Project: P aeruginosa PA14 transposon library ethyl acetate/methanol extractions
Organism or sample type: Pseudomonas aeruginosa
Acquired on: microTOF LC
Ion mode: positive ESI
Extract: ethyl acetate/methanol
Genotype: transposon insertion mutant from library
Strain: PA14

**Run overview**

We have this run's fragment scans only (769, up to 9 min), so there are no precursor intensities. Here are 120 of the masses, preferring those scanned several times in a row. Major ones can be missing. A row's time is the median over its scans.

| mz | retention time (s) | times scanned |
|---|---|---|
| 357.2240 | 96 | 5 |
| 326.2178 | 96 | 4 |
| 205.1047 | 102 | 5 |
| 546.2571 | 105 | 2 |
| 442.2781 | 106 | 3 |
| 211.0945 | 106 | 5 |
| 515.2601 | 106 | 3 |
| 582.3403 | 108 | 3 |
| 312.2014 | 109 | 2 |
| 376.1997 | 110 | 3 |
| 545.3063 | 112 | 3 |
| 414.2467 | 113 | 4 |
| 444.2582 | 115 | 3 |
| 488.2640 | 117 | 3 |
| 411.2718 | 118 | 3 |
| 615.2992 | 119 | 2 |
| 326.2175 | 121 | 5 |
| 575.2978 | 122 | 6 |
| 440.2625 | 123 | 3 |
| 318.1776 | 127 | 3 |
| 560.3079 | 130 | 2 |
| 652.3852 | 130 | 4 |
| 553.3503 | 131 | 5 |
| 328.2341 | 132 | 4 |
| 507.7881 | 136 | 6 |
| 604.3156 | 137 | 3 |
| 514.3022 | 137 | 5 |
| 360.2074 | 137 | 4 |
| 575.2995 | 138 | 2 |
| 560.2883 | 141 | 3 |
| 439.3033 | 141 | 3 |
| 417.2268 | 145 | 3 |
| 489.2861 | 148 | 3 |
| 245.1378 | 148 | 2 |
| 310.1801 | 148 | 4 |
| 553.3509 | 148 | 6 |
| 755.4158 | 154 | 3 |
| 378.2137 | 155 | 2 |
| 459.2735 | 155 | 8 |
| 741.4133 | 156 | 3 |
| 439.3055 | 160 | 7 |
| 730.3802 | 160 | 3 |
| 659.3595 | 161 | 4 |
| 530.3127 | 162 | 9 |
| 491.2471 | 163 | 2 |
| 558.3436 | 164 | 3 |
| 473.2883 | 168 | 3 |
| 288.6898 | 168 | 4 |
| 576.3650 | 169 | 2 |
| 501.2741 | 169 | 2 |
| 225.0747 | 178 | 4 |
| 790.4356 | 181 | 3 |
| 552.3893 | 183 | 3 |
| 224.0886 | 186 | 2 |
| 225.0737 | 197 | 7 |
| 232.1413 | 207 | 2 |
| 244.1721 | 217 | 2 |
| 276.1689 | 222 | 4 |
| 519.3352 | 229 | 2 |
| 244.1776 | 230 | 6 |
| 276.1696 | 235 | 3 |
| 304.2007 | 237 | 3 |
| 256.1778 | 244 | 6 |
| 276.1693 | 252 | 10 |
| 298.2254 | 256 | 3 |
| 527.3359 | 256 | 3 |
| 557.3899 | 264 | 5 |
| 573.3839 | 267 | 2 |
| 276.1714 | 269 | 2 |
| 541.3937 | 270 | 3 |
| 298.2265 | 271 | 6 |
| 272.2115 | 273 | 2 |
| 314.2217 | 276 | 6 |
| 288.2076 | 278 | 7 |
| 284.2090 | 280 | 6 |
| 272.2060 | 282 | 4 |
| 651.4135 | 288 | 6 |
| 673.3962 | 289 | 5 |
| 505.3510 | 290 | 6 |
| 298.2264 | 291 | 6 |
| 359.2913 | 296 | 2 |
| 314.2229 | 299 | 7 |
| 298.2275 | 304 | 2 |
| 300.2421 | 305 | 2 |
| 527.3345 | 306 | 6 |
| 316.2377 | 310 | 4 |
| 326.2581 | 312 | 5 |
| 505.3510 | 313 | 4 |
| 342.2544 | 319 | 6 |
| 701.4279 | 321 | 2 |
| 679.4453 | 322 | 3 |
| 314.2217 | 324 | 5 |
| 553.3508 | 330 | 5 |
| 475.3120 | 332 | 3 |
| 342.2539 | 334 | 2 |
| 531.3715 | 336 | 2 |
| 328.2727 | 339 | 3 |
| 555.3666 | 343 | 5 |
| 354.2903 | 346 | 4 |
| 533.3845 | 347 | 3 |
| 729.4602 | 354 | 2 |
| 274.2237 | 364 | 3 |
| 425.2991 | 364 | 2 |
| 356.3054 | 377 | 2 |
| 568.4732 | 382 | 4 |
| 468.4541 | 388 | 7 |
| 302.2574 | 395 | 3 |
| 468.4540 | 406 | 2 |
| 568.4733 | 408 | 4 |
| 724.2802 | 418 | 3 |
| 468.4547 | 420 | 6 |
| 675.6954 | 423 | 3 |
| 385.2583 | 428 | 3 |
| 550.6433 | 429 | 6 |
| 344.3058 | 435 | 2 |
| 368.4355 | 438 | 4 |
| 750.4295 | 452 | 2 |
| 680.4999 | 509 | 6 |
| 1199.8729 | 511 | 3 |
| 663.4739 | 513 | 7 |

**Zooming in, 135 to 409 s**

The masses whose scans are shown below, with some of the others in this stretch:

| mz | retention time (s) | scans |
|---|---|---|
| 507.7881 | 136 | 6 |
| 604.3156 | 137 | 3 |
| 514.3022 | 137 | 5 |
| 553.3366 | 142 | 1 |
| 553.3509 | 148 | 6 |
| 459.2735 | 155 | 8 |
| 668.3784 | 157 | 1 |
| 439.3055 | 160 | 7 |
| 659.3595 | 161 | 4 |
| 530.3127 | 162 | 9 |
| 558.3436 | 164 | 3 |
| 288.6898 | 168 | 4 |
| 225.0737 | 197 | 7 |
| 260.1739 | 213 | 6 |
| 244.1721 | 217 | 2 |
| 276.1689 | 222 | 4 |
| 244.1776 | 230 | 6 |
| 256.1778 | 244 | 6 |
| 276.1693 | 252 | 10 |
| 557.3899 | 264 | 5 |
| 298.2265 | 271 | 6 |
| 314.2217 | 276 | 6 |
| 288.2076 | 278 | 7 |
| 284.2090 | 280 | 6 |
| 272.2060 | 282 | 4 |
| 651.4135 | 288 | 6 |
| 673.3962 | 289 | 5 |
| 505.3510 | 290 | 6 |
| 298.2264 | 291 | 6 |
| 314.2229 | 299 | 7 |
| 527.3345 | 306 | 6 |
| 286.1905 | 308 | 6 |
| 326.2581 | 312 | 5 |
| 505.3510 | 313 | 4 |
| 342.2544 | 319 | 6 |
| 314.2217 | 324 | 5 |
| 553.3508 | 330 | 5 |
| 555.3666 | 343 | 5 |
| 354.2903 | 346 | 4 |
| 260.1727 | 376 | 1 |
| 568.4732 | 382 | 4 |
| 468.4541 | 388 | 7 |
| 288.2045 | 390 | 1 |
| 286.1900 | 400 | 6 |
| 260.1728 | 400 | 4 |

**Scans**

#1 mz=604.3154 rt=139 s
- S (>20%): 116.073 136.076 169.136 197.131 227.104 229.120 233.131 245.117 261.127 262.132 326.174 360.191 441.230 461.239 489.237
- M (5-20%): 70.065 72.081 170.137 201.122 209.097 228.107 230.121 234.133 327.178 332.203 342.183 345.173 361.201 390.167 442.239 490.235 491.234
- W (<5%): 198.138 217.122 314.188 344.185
Tentative composition C29H43N6O8+. What was isolated is the M+1 isotope of that ion.

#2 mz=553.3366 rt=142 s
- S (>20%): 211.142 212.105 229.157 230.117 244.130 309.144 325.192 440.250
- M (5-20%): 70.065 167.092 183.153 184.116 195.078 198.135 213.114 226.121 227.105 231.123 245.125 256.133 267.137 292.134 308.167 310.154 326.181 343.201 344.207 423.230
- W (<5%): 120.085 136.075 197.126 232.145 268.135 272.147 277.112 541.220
C26H45N6O7+; most likely C26H44N6O7 as [M+H]+. No structure assigned. A better scan would help confirm this.
Assigned peaks: 70.065 = C4H8N+; 136.075 = C8H10NO+; 198.135 = C8H16N5O+; 230.117 = C14H16NO2+; 232.145 = C13H18N3O+; 244.130 = C10H18N3O4+; 245.125 = C9H17N4O4+; 256.133 = C16H18NO2+; 268.135 = C17H18NO2+; 292.134 = C19H18NO2+; 308.167 = C13H26NO7+; 310.154 = C13H20N5O4+; 326.181 = C14H24N5O4+

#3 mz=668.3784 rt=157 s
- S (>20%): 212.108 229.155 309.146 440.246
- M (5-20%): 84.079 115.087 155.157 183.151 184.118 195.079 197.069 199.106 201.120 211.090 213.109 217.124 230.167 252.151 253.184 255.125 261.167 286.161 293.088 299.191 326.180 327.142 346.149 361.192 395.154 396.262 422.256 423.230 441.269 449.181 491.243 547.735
Tentative composition C29H50N9O9+. A better scan would help confirm this.
Assigned peaks: 84.079 = C5H10N+; 115.087 = C5H11N2O+; 183.151 = C10H19N2O+; 212.108 = C14H14NO+; 217.124 = C14H17O2+; 229.155 = C11H21N2O3+; 230.167 = C14H20N3+; 253.184 = C9H25N4O4+

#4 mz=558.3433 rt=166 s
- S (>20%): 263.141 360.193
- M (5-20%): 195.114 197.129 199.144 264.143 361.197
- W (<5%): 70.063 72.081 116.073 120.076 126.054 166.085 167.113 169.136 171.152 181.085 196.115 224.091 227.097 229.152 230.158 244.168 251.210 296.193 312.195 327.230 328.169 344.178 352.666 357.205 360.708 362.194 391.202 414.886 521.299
Tentative composition C28H44N7O5+. Another ion of the same compound would help confirm this.
Assigned peaks: 195.114 = C10H15N2O2+; 197.129 = C10H17N2O2+; 199.144 = C10H19N2O2+; 360.193 = C19H26N3O4+

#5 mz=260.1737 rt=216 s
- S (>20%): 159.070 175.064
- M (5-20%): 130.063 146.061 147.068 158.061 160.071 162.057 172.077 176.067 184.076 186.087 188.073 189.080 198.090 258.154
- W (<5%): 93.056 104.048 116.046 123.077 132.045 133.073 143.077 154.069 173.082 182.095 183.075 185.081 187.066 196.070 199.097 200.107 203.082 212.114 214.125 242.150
Reads as calcium adduct ion (CaC15H26N+).

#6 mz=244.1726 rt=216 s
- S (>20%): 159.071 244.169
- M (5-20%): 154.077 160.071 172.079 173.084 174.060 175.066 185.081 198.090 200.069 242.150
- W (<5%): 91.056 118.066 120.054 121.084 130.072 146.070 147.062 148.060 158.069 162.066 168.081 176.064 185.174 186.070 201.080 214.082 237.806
The ion is C16H22NO+. A better scan would help confirm this. Some main peaks are unassigned, so the spectrum may be mixed.

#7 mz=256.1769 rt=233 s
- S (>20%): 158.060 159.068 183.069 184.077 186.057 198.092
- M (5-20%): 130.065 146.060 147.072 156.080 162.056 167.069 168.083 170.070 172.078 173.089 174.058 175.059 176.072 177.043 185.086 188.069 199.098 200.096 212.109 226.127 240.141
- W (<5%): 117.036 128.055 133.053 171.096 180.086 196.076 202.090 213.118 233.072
Reads as magnesium adduct ion (MgC13H25N2Na+).

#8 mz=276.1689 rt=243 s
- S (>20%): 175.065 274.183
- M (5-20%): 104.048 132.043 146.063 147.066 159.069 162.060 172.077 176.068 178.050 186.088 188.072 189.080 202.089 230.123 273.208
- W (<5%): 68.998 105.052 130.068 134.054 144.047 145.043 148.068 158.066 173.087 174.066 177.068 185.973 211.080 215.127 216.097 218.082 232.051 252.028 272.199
Tentative composition C15H22N3O2+. The call may need more than this one scan.
Assigned peaks: 104.048 = C7H6N+; 132.043 = C8H6NO+; 172.077 = C11H10NO+; 188.072 = C11H10NO2+
Candidates for C15H21N3O2 [M+H]+, with the chance of each: 3-(4-aminobutyl)-6-benzylpiperazine-2,5-dione, NCCCCC1NC(=O)C(Cc2ccccc2)NC1=O: 0.14; other: 0.86

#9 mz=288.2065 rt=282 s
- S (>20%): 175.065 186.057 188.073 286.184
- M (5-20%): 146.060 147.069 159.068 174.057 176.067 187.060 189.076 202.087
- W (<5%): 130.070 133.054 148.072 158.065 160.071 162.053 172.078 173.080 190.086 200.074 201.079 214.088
Reads as calcium adduct ion (CaC17H30N+).

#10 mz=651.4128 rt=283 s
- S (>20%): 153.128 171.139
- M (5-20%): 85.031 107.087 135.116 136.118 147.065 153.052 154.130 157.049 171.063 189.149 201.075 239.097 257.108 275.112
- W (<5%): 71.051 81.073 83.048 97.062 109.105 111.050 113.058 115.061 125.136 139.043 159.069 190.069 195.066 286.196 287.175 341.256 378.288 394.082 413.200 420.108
Tentative composition C36H59O10+. A better scan would help confirm this.
Assigned peaks: 107.087 = C8H11+; 135.116 = C10H15+; 147.065 = C6H11O4+; 153.128 = C10H17O+; 157.049 = C7H9O4+; 171.139 = C10H19O2+; 189.149 = C10H21O3+; 201.075 = C9H13O5+; 275.112 = C12H19O7+

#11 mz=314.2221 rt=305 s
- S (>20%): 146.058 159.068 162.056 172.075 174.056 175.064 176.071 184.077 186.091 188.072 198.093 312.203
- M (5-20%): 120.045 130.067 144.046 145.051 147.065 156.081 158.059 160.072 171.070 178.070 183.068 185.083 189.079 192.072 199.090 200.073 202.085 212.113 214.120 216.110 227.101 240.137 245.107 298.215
Reads as magnesium adduct ion (MgC16H31N2ONa+).

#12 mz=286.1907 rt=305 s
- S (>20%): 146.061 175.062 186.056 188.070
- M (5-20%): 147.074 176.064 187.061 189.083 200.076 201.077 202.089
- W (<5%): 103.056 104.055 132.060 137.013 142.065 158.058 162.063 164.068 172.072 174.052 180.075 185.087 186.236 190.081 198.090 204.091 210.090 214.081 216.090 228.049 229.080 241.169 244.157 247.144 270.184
Reads as calcium adduct ion (CaC17H28N+).

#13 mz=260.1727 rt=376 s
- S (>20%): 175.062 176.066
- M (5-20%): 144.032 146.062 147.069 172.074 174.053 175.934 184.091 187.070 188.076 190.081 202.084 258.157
Reads as calcium adduct ion (CaC15H26N+). A better scan would help confirm this.

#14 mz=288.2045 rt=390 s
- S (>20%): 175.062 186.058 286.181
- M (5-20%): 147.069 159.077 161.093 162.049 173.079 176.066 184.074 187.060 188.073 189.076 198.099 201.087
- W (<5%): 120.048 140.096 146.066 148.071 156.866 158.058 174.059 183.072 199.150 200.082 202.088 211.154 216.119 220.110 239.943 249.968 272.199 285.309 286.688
Reads as calcium adduct ion (CaC17H30N+).

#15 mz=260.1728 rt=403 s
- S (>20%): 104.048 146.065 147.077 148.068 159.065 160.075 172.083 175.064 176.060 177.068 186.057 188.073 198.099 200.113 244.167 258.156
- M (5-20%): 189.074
Reads as calcium adduct ion (CaC15H26N+). A better scan would help confirm this.

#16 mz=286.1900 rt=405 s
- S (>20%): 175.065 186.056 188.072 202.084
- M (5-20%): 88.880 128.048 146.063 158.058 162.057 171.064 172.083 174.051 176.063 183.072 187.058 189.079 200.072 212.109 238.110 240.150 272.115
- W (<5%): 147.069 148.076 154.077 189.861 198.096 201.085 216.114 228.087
Reads as calcium adduct ion (CaC17H28N+).

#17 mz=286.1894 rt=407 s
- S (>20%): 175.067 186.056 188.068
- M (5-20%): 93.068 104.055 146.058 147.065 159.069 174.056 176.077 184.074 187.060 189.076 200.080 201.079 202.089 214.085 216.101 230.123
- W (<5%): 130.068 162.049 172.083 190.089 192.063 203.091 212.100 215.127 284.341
Reads as calcium adduct ion (CaC15H29NNa+).

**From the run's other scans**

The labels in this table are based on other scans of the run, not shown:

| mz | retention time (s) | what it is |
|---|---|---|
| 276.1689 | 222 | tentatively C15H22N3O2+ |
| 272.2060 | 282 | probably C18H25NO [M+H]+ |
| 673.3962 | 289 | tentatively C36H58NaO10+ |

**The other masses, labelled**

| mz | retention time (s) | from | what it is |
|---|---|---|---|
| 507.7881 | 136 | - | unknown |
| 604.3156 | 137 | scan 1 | perhaps an isotope peak of C29H43N6O8+ |
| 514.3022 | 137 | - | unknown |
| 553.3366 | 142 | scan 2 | probably C26H44N6O7 [M+H]+ |
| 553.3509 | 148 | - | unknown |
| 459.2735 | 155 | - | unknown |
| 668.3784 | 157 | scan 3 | tentatively C29H50N9O9+ |
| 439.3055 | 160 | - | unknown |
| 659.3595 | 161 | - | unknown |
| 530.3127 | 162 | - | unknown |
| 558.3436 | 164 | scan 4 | tentatively C28H44N7O5+ |
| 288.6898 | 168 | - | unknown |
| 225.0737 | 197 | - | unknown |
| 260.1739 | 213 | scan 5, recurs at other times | probably a calcium adduct ion (perhaps background, or a peak's tail) |
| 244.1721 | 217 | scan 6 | probably C16H22NO+ (the spectrum may be mixed) |
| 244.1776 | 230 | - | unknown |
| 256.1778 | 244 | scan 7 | probably a magnesium adduct ion |
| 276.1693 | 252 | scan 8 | tentatively C15H22N3O2+ |
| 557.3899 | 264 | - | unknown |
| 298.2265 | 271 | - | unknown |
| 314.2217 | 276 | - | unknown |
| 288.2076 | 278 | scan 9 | probably a calcium adduct ion |
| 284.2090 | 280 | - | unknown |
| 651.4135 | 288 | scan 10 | tentatively C36H59O10+ |
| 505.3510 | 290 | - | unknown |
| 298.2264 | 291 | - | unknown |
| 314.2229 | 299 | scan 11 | probably a magnesium adduct ion |
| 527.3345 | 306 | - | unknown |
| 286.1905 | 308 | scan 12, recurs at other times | probably a calcium adduct ion (perhaps background, or a peak's tail) |
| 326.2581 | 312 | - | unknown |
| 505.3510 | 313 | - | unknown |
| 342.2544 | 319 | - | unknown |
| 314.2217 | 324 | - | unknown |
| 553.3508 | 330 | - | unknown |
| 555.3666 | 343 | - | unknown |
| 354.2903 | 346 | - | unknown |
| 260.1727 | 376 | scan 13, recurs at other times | probably a calcium adduct ion (perhaps background, or a peak's tail) |
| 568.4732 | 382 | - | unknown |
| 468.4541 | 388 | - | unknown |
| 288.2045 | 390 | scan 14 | probably a calcium adduct ion |
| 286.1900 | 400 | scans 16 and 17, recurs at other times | probably a calcium adduct ion (perhaps background, or a peak's tail) |
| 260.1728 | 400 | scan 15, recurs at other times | probably a calcium adduct ion (perhaps background, or a peak's tail) |